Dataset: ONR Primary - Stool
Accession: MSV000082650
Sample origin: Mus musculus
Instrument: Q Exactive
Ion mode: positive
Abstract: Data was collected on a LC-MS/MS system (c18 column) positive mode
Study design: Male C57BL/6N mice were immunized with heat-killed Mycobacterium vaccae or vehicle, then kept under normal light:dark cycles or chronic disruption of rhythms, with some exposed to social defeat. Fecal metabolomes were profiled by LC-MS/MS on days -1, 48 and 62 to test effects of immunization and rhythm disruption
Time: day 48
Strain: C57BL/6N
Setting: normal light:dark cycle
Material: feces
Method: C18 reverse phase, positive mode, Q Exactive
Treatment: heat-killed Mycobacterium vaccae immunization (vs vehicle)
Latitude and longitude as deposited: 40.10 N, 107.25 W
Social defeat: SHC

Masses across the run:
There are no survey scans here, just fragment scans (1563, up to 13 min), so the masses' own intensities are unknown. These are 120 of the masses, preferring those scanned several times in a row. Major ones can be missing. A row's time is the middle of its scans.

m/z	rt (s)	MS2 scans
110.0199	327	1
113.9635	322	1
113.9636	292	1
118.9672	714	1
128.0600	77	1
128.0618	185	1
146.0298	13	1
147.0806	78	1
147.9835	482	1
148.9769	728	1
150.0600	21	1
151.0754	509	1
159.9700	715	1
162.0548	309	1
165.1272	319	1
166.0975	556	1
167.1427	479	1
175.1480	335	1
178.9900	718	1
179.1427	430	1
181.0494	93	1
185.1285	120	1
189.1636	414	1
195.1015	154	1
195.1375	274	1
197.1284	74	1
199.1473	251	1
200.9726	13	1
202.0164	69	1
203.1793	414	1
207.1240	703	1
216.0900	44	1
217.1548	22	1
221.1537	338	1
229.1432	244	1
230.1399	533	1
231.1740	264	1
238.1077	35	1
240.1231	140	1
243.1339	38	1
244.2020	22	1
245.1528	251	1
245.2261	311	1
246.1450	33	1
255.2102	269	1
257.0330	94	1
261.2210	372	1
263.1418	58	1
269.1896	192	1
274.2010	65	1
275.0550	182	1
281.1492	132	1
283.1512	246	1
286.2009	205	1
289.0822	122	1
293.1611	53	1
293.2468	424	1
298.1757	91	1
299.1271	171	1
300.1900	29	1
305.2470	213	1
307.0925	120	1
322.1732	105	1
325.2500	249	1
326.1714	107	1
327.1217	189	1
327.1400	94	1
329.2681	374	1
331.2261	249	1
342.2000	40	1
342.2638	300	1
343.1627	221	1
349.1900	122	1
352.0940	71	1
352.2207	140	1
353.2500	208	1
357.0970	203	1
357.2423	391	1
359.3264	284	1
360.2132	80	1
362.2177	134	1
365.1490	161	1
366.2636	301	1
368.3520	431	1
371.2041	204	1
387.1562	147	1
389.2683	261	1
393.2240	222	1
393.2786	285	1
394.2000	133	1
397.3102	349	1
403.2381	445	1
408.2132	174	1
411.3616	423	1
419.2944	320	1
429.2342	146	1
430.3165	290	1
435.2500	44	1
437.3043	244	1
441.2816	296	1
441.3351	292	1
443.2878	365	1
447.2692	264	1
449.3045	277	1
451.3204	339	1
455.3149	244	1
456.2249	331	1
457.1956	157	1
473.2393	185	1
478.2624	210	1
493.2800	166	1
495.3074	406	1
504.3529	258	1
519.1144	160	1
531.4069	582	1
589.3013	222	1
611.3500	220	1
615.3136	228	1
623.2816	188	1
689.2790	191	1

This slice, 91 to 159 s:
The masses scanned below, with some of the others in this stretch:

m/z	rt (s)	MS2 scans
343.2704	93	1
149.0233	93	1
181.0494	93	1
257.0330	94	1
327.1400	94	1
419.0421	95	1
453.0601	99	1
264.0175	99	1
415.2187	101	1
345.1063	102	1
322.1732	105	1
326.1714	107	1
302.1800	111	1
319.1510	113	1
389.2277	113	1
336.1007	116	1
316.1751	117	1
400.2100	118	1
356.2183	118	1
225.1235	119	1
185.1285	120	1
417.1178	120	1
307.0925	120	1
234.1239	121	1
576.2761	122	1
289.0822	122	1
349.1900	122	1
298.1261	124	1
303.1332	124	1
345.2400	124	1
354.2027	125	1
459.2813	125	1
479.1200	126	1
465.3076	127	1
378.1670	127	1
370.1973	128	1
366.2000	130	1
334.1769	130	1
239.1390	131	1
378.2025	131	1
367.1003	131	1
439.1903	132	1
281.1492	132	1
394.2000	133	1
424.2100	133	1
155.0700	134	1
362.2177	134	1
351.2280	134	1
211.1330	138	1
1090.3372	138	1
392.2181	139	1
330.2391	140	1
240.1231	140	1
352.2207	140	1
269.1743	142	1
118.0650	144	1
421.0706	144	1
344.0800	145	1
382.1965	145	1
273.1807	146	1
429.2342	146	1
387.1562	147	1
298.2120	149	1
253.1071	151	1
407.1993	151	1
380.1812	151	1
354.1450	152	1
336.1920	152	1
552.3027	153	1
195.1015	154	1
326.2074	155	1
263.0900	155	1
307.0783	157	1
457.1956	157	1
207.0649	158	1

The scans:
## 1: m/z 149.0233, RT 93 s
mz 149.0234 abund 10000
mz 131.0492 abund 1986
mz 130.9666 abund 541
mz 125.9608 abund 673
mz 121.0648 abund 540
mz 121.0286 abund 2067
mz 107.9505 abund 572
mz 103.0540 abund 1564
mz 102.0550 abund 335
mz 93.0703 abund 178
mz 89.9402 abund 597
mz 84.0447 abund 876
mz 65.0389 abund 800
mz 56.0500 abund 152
Tentative composition C8H5O3+.

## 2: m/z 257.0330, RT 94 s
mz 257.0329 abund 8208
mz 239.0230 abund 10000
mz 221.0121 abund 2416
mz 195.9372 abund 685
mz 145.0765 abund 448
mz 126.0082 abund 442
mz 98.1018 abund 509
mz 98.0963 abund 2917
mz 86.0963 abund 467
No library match. Ranked ion formulas (unconfirmed): C10H10ClN2O4+, score 0.10. Losses from the precursor: H2O to 239.0230, 2 H2O to 221.0121.

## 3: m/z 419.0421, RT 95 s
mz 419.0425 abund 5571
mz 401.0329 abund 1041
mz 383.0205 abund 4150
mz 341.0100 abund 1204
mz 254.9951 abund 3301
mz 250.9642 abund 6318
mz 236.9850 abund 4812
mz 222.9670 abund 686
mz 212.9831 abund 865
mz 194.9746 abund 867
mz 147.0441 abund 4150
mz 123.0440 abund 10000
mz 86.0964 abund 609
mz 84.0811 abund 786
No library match. No formula scored well. Losses from the precursor: H2O to 401.0329, 2 H2O to 383.0205. Fragments with one fitting formula: 123.0440 C7H7O2+, 86.0964 C5H12N+, 84.0811 C5H10N+.

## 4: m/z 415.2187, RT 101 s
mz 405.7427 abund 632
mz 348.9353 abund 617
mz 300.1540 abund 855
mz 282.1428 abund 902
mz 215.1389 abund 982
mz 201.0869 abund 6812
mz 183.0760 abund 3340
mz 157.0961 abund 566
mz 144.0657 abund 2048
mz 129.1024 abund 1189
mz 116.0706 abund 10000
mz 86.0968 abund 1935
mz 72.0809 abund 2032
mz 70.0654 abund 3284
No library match. Ranked ion formulas (unconfirmed): C18H31N4O7+, score 0.16. Fragments with one fitting formula: 144.0657 C6H10NO3+, 129.1024 C6H13N2O+, 116.0706 C5H10NO2+, 86.0968 C5H12N+, 72.0809 C4H10N+, 70.0654 C4H8N+. Possible markers: 86.0968 (leucine or isoleucine immonium), 70.0654 (proline immonium).

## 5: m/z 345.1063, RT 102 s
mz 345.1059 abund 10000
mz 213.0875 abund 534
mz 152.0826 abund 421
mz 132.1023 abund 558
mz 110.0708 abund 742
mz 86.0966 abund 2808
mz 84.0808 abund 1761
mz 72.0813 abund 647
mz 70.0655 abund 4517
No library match. No formula scored well. Fragments with one fitting formula: 132.1023 C6H14NO2+, 110.0708 C5H8N3+, 86.0966 C5H12N+, 84.0808 C5H10N+, 72.0813 C4H10N+, 70.0655 C4H8N+. Possible markers: 110.0708 (histidine immonium), 86.0966 (leucine or isoleucine immonium), 84.0808 (lysine or pipecolate immonium).

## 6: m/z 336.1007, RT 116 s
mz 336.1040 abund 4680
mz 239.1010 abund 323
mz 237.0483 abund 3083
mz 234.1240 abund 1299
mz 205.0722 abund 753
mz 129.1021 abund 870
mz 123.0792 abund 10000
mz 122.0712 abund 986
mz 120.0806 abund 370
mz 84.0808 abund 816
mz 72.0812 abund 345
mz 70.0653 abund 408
Tentative composition C15H18N3O4S+. Estimated probability 0.55.
Ranked candidates for C15H17N3O4S [M+H]+: Cc1nn(CC(=O)O)c(C)c1NS(=O)(=O)C=Cc1ccccc1 (10%) | ethyl 4-[(2,3-diaminophenyl)sulfamoyl]benzoate, CCOC(=O)c1ccc(S(=O)(=O)Nc2cccc(N)c2N)cc1 (7%) | other (83%)
Fragment ions: 336.1040 C15H18N3O4S+ precursor | 237.0483 C14H9N2S+ | 234.1240 C12H16N3O2+ | 129.1021 C6H13N2O+ | 123.0792 C6H9N3+• | 122.0712 C6H8N3+ | 84.0808 C5H10N+ | 70.0653 C4H8N+

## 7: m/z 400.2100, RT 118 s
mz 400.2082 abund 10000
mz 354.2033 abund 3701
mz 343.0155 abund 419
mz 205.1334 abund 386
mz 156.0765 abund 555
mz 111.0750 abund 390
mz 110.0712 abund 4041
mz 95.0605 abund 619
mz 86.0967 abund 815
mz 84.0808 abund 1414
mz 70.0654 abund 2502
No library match. Ranked ion formulas (unconfirmed): C19H26N7O3+, score 0.09. Fragments with one fitting formula: 156.0765 C6H10N3O2+, 110.0712 C5H8N3+, 95.0605 C5H7N2+, 86.0967 C5H12N+, 84.0808 C5H10N+, 70.0654 C4H8N+. Possible markers: 110.0712 (histidine immonium), 86.0967 (leucine or isoleucine immonium), 84.0808 (lysine or pipecolate immonium).

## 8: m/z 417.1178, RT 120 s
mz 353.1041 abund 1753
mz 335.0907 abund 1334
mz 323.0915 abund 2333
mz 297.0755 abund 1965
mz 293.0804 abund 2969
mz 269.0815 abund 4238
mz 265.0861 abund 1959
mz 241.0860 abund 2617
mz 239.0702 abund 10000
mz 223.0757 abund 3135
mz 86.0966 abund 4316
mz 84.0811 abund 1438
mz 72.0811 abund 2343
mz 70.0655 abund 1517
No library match. No formula scored well. Losses from the precursor: C6H8O6 to 241.0860. Fragments with one fitting formula: 86.0966 C5H12N+, 84.0811 C5H10N+, 72.0811 C4H10N+, 70.0655 C4H8N+. Possible markers: 86.0966 (leucine or isoleucine immonium), 70.0655 (proline immonium).

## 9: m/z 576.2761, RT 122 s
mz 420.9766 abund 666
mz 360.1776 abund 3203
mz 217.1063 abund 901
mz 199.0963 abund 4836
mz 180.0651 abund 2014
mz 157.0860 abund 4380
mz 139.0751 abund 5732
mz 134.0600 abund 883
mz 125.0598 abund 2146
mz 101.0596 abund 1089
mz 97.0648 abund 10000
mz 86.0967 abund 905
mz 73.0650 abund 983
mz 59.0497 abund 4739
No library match. Ranked ion formulas (unconfirmed): C25H42N3O12+, score 0.38. Fragments with one fitting formula: 157.0860 C8H13O3+, 125.0598 C7H9O2+, 101.0596 C5H9O2+, 97.0648 C6H9O+, 86.0967 C5H12N+, 73.0650 C4H9O+, 59.0497 C3H7O+.

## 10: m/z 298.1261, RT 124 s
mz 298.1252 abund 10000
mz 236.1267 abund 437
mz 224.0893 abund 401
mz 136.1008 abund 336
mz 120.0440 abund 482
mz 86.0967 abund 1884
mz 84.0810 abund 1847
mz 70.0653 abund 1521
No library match. Ranked ion formulas (unconfirmed): C12H21NNaO6+, score 0.19. Fragments with one fitting formula: 86.0967 C5H12N+, 84.0810 C5H10N+, 70.0653 C4H8N+. Possible markers: 86.0967 (leucine or isoleucine immonium), 84.0810 (lysine or pipecolate immonium), 70.0653 (proline immonium).

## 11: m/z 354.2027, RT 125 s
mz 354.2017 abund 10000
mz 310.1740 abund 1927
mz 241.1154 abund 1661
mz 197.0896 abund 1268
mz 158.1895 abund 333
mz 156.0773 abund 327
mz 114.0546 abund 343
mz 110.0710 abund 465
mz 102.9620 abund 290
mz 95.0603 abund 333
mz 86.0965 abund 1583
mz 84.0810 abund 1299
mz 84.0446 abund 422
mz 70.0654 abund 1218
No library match. No formula scored well. Fragments with one fitting formula: 114.0546 C5H8NO2+, 110.0710 C5H8N3+, 95.0603 C5H7N2+, 86.0965 C5H12N+, 84.0810 C5H10N+, 84.0446 C4H6NO+, 70.0654 C4H8N+. Possible markers: 110.0710 (histidine immonium), 86.0965 (leucine or isoleucine immonium), 84.0810 (lysine or pipecolate immonium).

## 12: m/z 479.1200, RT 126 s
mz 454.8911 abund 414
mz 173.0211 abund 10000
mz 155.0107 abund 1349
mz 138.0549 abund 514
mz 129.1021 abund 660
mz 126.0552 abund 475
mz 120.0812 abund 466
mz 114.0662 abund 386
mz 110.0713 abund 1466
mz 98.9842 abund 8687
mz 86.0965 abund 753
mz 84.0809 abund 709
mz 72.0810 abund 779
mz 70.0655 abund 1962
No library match. Ranked ion formulas (unconfirmed): C13H28N4O11PS+, score 0.15. Fragments with one fitting formula: 110.0713 C5H8N3+, 86.0965 C5H12N+, 84.0809 C5H10N+, 72.0810 C4H10N+, 70.0655 C4H8N+. Possible markers: 70.0655 (proline immonium).

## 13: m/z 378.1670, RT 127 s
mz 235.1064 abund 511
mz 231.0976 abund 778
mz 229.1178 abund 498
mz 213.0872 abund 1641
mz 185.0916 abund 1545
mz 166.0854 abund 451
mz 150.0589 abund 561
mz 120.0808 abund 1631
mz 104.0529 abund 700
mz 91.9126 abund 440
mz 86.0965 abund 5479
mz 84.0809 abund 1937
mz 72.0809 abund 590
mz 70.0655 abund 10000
Likely Pro-Asp-Phe, O=C(O)CC(NC(=O)C1CCCN1)C(=O)NC(Cc1ccccc1)C(=O)O or a close isomer (C18H23N3O6, [M+H]+). Estimated probability 0.74.
Fragment ions: 231.0976 C9H15N2O5+ | 229.1178 C10H17N2O4+ | 213.0872 C9H13N2O4+ | 185.0916 C8H13N2O3+ | 166.0854 C9H12NO2+ | 120.0808 C8H10N+ | 86.0965 C5H12N+ | 84.0809 C5H10N+ | 72.0809 C4H10N+ | 70.0655 C4H8N+

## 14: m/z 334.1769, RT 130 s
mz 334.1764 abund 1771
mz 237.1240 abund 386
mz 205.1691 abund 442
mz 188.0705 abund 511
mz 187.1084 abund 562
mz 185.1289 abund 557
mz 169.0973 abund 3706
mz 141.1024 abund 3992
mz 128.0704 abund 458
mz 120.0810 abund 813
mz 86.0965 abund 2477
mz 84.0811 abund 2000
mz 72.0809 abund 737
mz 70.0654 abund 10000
Tentative composition C17H24N3O4+. Estimated probability 0.64.
Fragment ions: 334.1764 C17H24N3O4+ precursor | 205.1691 C13H21N2+ | 188.0705 C11H10NO2+ | 187.1084 C8H15N2O3+ | 185.1289 C9H17N2O2+ | 169.0973 C8H13N2O2+ | 141.1024 C7H13N2O+ | 128.0704 C6H10NO2+ | 120.0810 C8H10N+ | 86.0965 C5H12N+ | 84.0811 C5H10N+ | 72.0809 C4H10N+ | 70.0654 C4H8N+

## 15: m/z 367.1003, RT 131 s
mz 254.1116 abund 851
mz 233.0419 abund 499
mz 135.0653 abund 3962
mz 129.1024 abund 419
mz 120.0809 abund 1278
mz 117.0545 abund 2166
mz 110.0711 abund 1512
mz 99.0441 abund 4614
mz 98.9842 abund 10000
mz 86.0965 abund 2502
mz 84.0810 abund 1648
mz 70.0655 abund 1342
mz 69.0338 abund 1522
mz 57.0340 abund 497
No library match. No formula scored well. Fragments with one fitting formula: 120.0809 C8H10N+, 117.0545 C5H9O3+, 110.0711 C5H8N3+, 99.0441 C5H7O2+, 86.0965 C5H12N+, 84.0810 C5H10N+, 70.0655 C4H8N+, 69.0338 C4H5O+. Possible markers: 110.0711 (histidine immonium), 86.0965 (leucine or isoleucine immonium), 84.0810 (lysine or pipecolate immonium).

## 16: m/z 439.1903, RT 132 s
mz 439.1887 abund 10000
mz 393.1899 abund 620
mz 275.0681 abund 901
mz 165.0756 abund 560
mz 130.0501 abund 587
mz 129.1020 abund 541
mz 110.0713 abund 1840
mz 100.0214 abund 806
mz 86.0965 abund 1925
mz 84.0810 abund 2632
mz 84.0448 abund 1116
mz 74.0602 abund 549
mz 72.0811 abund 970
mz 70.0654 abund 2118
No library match. No formula scored well. Fragments with one fitting formula: 130.0501 C5H8NO3+, 110.0713 C5H8N3+, 86.0965 C5H12N+, 84.0810 C5H10N+, 84.0448 C4H6NO+, 74.0602 C3H8NO+, 72.0811 C4H10N+, 70.0654 C4H8N+. Possible markers: 110.0713 (histidine immonium), 86.0965 (leucine or isoleucine immonium), 84.0810 (lysine or pipecolate immonium).

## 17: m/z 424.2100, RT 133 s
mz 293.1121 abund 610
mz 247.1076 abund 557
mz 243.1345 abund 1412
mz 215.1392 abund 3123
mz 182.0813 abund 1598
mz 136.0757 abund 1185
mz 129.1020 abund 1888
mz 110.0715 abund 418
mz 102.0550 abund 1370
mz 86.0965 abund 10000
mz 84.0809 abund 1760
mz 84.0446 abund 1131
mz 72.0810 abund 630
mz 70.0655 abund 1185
[M+H]+ of C20H29N3O7; a weak lead is Ile-Glu-Tyr, CCC(C)C(N)C(=O)NC(CCC(=O)O)C(=O)NC(Cc1ccc(O)cc1)C(=O)O or something close to it. Estimated probability 0.52.
Ranked candidates for C20H29N3O7 [M+H]+: Leu-Glu-Tyr, CC(C)CC(N)C(=O)NC(CCC(=O)O)C(=O)NC(Cc1ccc(O)cc1)C(=O)O (6%) | Ile-Glu-Tyr, CCC(C)C(N)C(=O)NC(CCC(=O)O)C(=O)NC(Cc1ccc(O)cc1)C(=O)O (6%) | other (88%)
Fragment ions: 293.1121 C14H17N2O5+ | 247.1076 C13H15N2O3+ | 243.1345 C11H19N2O4+ | 215.1392 C10H19N2O3+ | 182.0813 C9H12NO3+ | 136.0757 C8H10NO+ | 129.1020 C6H13N2O+ | 110.0715 C5H8N3+ | 102.0550 C4H8NO2+ | 86.0965 C5H12N+ | 84.0809 C5H10N+ | 84.0446 C4H6NO+ | 72.0810 C4H10N+ | 70.0655 C4H8N+

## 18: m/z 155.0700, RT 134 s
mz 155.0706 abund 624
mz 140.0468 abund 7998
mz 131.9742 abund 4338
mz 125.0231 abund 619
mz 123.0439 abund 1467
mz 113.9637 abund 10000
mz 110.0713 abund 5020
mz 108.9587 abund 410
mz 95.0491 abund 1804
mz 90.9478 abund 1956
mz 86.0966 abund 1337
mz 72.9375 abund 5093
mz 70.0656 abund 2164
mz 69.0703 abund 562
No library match. No formula scored well. Losses from the precursor: CH4O to 123.0439, C2H4O2 to 95.0491. Fragments with one fitting formula: 110.0713 C5H8N3+, 95.0491 C6H7O+, 69.0703 C5H9+. Possible markers: 110.0713 (histidine immonium).

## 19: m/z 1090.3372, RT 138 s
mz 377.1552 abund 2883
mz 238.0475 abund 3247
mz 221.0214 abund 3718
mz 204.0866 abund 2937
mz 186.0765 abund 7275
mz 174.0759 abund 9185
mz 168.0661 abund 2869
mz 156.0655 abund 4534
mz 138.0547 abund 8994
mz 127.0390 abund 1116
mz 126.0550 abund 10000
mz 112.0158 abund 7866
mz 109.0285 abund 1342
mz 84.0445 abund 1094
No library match. No formula scored well. Fragments with one fitting formula: 168.0661 C8H10NO3+, 156.0655 C7H10NO3+, 127.0390 C6H7O3+, 126.0550 C6H8NO2+, 109.0285 C6H5O2+, 84.0445 C4H6NO+.

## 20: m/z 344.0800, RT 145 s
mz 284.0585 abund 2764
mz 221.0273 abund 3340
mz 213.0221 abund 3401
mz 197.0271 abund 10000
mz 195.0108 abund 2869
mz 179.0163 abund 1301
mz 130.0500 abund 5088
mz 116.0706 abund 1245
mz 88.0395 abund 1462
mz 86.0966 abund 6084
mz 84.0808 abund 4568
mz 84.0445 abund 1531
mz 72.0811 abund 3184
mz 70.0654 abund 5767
C14H18NO7S+; most likely C14H17NO7S as [M+H]+. No structure assigned. Estimated probability 0.97. Class: Carboxylic acids and derivatives.
Fragment ions: 284.0585 C12H14NO5S+ (loss of C2H4O2) | 221.0273 C11H9O3S+ | 213.0221 C9H9O4S+ | 197.0271 C9H9O3S+ | 195.0108 C9H7O3S+ | 179.0163 C9H7O2S+ | 130.0500 C5H8NO3+ | 116.0706 C5H10NO2+ | 88.0395 C3H6NO2+ | 86.0966 C5H12N+ | 84.0808 C5H10N+ | 84.0445 C4H6NO+ | 72.0811 C4H10N+ | 70.0654 C4H8N+

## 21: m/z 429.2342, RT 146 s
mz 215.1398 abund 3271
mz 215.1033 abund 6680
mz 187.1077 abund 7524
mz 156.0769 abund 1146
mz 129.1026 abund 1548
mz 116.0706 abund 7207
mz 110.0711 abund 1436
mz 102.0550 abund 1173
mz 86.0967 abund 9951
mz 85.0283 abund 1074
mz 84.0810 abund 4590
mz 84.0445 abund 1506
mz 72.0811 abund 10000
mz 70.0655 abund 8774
C19H33N4O7+; most likely C19H32N4O7 as [M+H]+. No structure assigned. Estimated probability 0.98.
Fragment ions: 215.1398 C10H19N2O3+ | 215.1033 C9H15N2O4+ | 187.1077 C8H15N2O3+ | 156.0769 C6H10N3O2+ | 129.1026 C6H13N2O+ | 116.0706 C5H10NO2+ | 110.0711 C5H8N3+ | 102.0550 C4H8NO2+ | 86.0967 C5H12N+ | 85.0283 C4H5O2+ | 84.0810 C5H10N+ | 84.0445 C4H6NO+ | 72.0811 C4H10N+ | 70.0655 C4H8N+

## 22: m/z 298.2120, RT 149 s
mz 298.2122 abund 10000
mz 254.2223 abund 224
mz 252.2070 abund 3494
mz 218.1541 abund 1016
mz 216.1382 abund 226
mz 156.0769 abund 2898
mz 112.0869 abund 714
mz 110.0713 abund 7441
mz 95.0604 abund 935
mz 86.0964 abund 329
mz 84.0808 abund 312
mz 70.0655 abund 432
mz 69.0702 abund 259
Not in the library, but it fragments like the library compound (CCCCCC(CC)NC(Cc1cnc[nH]1)C(=O)O) offset by +30.0106 = +CH2O. 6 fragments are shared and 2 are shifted. Formula C15H27N3O3, [M+H]+. The formula is firmer than the structure.
Fragment ions: 298.2122 C15H28N3O3+ precursor | 254.2223 C14H28N3O+ (loss of CO2) | 252.2070 C14H26N3O+ (loss of CH2O2) | 156.0769 C6H10N3O2+ | 112.0869 C5H10N3+ | 110.0713 C5H8N3+ | 95.0604 C5H7N2+

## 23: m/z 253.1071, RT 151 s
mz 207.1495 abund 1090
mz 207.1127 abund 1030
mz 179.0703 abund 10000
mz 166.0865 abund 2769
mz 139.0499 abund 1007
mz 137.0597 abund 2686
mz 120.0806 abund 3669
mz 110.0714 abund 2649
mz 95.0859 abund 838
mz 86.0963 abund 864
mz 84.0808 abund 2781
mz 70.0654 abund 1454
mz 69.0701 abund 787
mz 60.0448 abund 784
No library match. No formula scored well. Fragments with one fitting formula: 120.0806 C8H10N+, 110.0714 C5H8N3+, 95.0859 C7H11+, 86.0963 C5H12N+, 84.0808 C5H10N+, 70.0654 C4H8N+, 69.0701 C5H9+, 60.0448 C2H6NO+. Possible markers: 120.0806 (phenylalanine immonium), 110.0714 (histidine immonium), 84.0808 (lysine or pipecolate immonium).

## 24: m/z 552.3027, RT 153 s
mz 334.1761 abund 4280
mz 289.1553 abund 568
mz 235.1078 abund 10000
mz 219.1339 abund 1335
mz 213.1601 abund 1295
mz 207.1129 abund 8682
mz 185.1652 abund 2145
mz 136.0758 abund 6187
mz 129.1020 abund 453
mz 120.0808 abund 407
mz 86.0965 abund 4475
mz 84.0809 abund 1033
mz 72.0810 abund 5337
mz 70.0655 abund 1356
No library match. No formula scored well. Fragments with one fitting formula: 136.0758 C8H10NO+, 86.0965 C5H12N+, 84.0809 C5H10N+, 72.0810 C4H10N+, 70.0655 C4H8N+. Possible markers: 136.0758 (tyrosine immonium), 86.0965 (leucine or isoleucine immonium).

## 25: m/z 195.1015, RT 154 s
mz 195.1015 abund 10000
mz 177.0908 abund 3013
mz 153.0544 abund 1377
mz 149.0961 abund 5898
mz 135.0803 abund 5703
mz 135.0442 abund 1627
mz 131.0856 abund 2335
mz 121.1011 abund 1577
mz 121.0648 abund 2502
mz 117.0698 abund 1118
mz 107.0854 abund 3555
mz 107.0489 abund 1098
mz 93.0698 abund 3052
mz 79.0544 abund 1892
Ion formula C11H15O3+; adduct and structure open. Estimated probability 1.00.
Fragment ions: 195.1015 C11H15O3+ precursor | 177.0908 C11H13O2+ (loss of H2O) | 153.0544 C8H9O3+ (loss of C3H6) | 149.0961 C10H13O+ (loss of CH2O2) | 135.0803 C9H11O+ (loss of C2H4O2) | 135.0442 C8H7O2+ (loss of C3H8O) | 131.0856 C10H11+ (loss of CH2O2 + H2O) | 121.1011 C9H13+ (loss of C2H2O3) | 121.0648 C8H9O+ (loss of C3H6O2) | 117.0698 C9H9+ (loss of C2H6O3) | 107.0854 C8H11+ (loss of C3H4O3) | 107.0489 C7H7O+ (loss of C4H8O2) | 93.0698 C7H9+ | 79.0544 C6H7+

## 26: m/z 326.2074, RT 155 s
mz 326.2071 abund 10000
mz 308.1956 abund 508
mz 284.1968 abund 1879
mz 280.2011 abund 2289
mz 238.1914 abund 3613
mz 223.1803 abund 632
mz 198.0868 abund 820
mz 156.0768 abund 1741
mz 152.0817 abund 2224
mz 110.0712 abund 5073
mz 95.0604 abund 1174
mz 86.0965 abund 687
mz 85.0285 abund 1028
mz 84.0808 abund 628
C16H28N3O4+; most likely C16H27N3O4 as [M+H]+. No structure assigned. Estimated probability 0.98. Class: Carboxylic acids and derivatives.
Fragment ions: 326.2071 C16H28N3O4+ precursor | 308.1956 C16H26N3O3+ (loss of H2O) | 284.1968 C14H26N3O3+ (loss of C2H2O) | 280.2011 C15H26N3O2+ (loss of CH2O2) | 238.1914 C13H24N3O+ (loss of C3H4O3) | 223.1803 C13H23N2O+ | 198.0868 C8H12N3O3+ | 156.0768 C6H10N3O2+ | 152.0817 C7H10N3O+ | 110.0712 C5H8N3+ | 95.0604 C5H7N2+ | 86.0965 C5H12N+ | 85.0285 C4H5O2+ | 84.0808 C5H10N+

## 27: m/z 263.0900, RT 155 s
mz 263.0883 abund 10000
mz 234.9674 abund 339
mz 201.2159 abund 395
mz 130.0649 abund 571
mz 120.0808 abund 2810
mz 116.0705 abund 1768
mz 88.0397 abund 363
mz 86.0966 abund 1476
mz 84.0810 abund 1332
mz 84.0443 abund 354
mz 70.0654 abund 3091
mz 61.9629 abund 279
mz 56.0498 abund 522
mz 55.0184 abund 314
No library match. No formula scored well. Fragments with one fitting formula: 130.0649 C9H8N+, 120.0808 C8H10N+, 116.0705 C5H10NO2+, 88.0397 C3H6NO2+, 86.0966 C5H12N+, 84.0810 C5H10N+, 84.0443 C4H6NO+, 70.0654 C4H8N+, 56.0498 C3H6N+, 55.0184 C3H3O+. Possible markers: 130.0649 (indole methylene), 120.0808 (phenylalanine immonium), 86.0966 (leucine or isoleucine immonium).

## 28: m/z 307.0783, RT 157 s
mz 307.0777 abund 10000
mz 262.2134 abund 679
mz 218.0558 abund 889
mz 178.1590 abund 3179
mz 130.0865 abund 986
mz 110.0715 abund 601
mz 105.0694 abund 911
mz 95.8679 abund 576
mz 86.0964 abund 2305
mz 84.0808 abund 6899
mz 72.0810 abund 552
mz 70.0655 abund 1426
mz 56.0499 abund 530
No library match. No formula scored well. Fragments with one fitting formula: 105.0694 C8H9+, 86.0964 C5H12N+, 84.0808 C5H10N+, 72.0810 C4H10N+, 70.0655 C4H8N+, 56.0499 C3H6N+. Possible markers: 86.0964 (leucine or isoleucine immonium), 84.0808 (lysine or pipecolate immonium), 70.0655 (proline immonium).

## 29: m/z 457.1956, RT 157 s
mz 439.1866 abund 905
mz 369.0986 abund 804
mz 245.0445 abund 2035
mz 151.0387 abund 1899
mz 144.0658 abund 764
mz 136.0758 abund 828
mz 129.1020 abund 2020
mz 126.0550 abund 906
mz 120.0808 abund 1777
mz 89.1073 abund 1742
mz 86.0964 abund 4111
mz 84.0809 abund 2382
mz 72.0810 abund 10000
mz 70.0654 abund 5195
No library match. Ranked ion formulas (unconfirmed): C24H29N2O7+, score 0.76. Top candidate: [M+H]+ of C24H28N2O7. Assuming C24H29N2O7+: peaks explained: 439.1866 C24H27N2O6+, 369.0986 C20H17O7+, 245.0445 C13H9O5+, 151.0387 C8H7O3+, 144.0658 C6H10NO3+, 136.0758 C8H10NO+, 129.1020 C6H13N2O+, 126.0550 C6H8NO2+, 120.0808 C8H10N+, 89.1073 C4H13N2+, 86.0964 C5H12N+, 84.0809 C5H10N+, 72.0810 C4H10N+, 70.0654 C4H8N+.

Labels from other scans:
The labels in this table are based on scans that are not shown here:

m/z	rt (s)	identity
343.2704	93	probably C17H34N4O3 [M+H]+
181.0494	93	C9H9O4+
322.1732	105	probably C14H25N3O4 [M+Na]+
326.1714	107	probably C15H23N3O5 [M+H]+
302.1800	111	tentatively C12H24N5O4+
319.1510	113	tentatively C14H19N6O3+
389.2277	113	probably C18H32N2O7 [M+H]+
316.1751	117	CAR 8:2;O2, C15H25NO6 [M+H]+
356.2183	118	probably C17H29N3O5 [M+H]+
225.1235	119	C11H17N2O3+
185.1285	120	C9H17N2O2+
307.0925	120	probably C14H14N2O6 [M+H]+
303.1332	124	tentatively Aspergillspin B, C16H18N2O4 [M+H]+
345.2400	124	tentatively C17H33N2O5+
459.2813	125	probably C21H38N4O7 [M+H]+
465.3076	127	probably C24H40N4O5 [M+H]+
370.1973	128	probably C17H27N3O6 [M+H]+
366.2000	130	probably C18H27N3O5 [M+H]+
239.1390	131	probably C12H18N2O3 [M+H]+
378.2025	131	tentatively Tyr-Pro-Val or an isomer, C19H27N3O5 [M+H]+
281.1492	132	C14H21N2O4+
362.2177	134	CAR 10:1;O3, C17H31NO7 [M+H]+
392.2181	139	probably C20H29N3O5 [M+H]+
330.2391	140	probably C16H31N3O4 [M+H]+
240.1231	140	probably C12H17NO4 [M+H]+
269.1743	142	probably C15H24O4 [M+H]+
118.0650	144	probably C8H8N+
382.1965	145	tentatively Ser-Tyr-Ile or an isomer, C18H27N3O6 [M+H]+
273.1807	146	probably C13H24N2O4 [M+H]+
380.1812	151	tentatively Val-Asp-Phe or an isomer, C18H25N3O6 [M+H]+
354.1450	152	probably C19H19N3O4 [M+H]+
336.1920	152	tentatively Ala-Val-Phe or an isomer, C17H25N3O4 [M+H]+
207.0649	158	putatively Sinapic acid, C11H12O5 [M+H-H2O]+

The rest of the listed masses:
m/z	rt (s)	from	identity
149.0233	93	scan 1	tentatively C8H5O3+
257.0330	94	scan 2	unassigned
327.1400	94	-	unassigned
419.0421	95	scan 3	unassigned
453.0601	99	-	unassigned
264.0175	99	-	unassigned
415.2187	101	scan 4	unassigned
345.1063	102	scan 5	unassigned
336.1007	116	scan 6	tentatively C15H18N3O4S+
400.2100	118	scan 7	unassigned
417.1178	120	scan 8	unassigned
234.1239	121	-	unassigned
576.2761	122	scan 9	unassigned
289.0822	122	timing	probably [M+H-H2O]+ of the molecule that gives 307.0925 (C14H14N2O6)
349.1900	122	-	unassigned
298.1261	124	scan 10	unassigned
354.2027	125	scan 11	unassigned
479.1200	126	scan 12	unassigned
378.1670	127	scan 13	likely Pro-Asp-Phe or an isomer, C18H23N3O6 [M+H]+
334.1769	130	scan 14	tentatively C17H24N3O4+
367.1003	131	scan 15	unassigned
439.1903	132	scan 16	unassigned
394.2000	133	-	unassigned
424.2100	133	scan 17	tentatively Ile-Glu-Tyr or an isomer, C20H29N3O7 [M+H]+
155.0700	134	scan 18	unassigned
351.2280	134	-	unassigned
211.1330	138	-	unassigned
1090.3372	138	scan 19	unassigned
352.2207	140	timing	probably [M+Na]+ of the molecule that gives 330.2391 (C16H31N3O4)
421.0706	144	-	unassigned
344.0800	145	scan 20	probably C14H17NO7S [M+H]+
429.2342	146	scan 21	probably C19H32N4O7 [M+H]+
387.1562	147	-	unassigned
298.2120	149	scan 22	probably C15H27N3O3 [M+H]+
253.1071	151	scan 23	unassigned
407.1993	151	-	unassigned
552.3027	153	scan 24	unassigned
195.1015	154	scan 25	C11H15O3+
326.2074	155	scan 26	probably C16H27N3O4 [M+H]+
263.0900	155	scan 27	unassigned
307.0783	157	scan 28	unassigned
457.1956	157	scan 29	unassigned

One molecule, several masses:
- At 120 s, 2 masses probably come from one molecule, C14H14N2O6: 307.0925 [M+H]+ and 289.0822 [M+H-H2O]+.
- At 140 s, 2 masses probably come from one molecule, C16H31N3O4: 330.2391 [M+H]+ and 352.2207 [M+Na]+.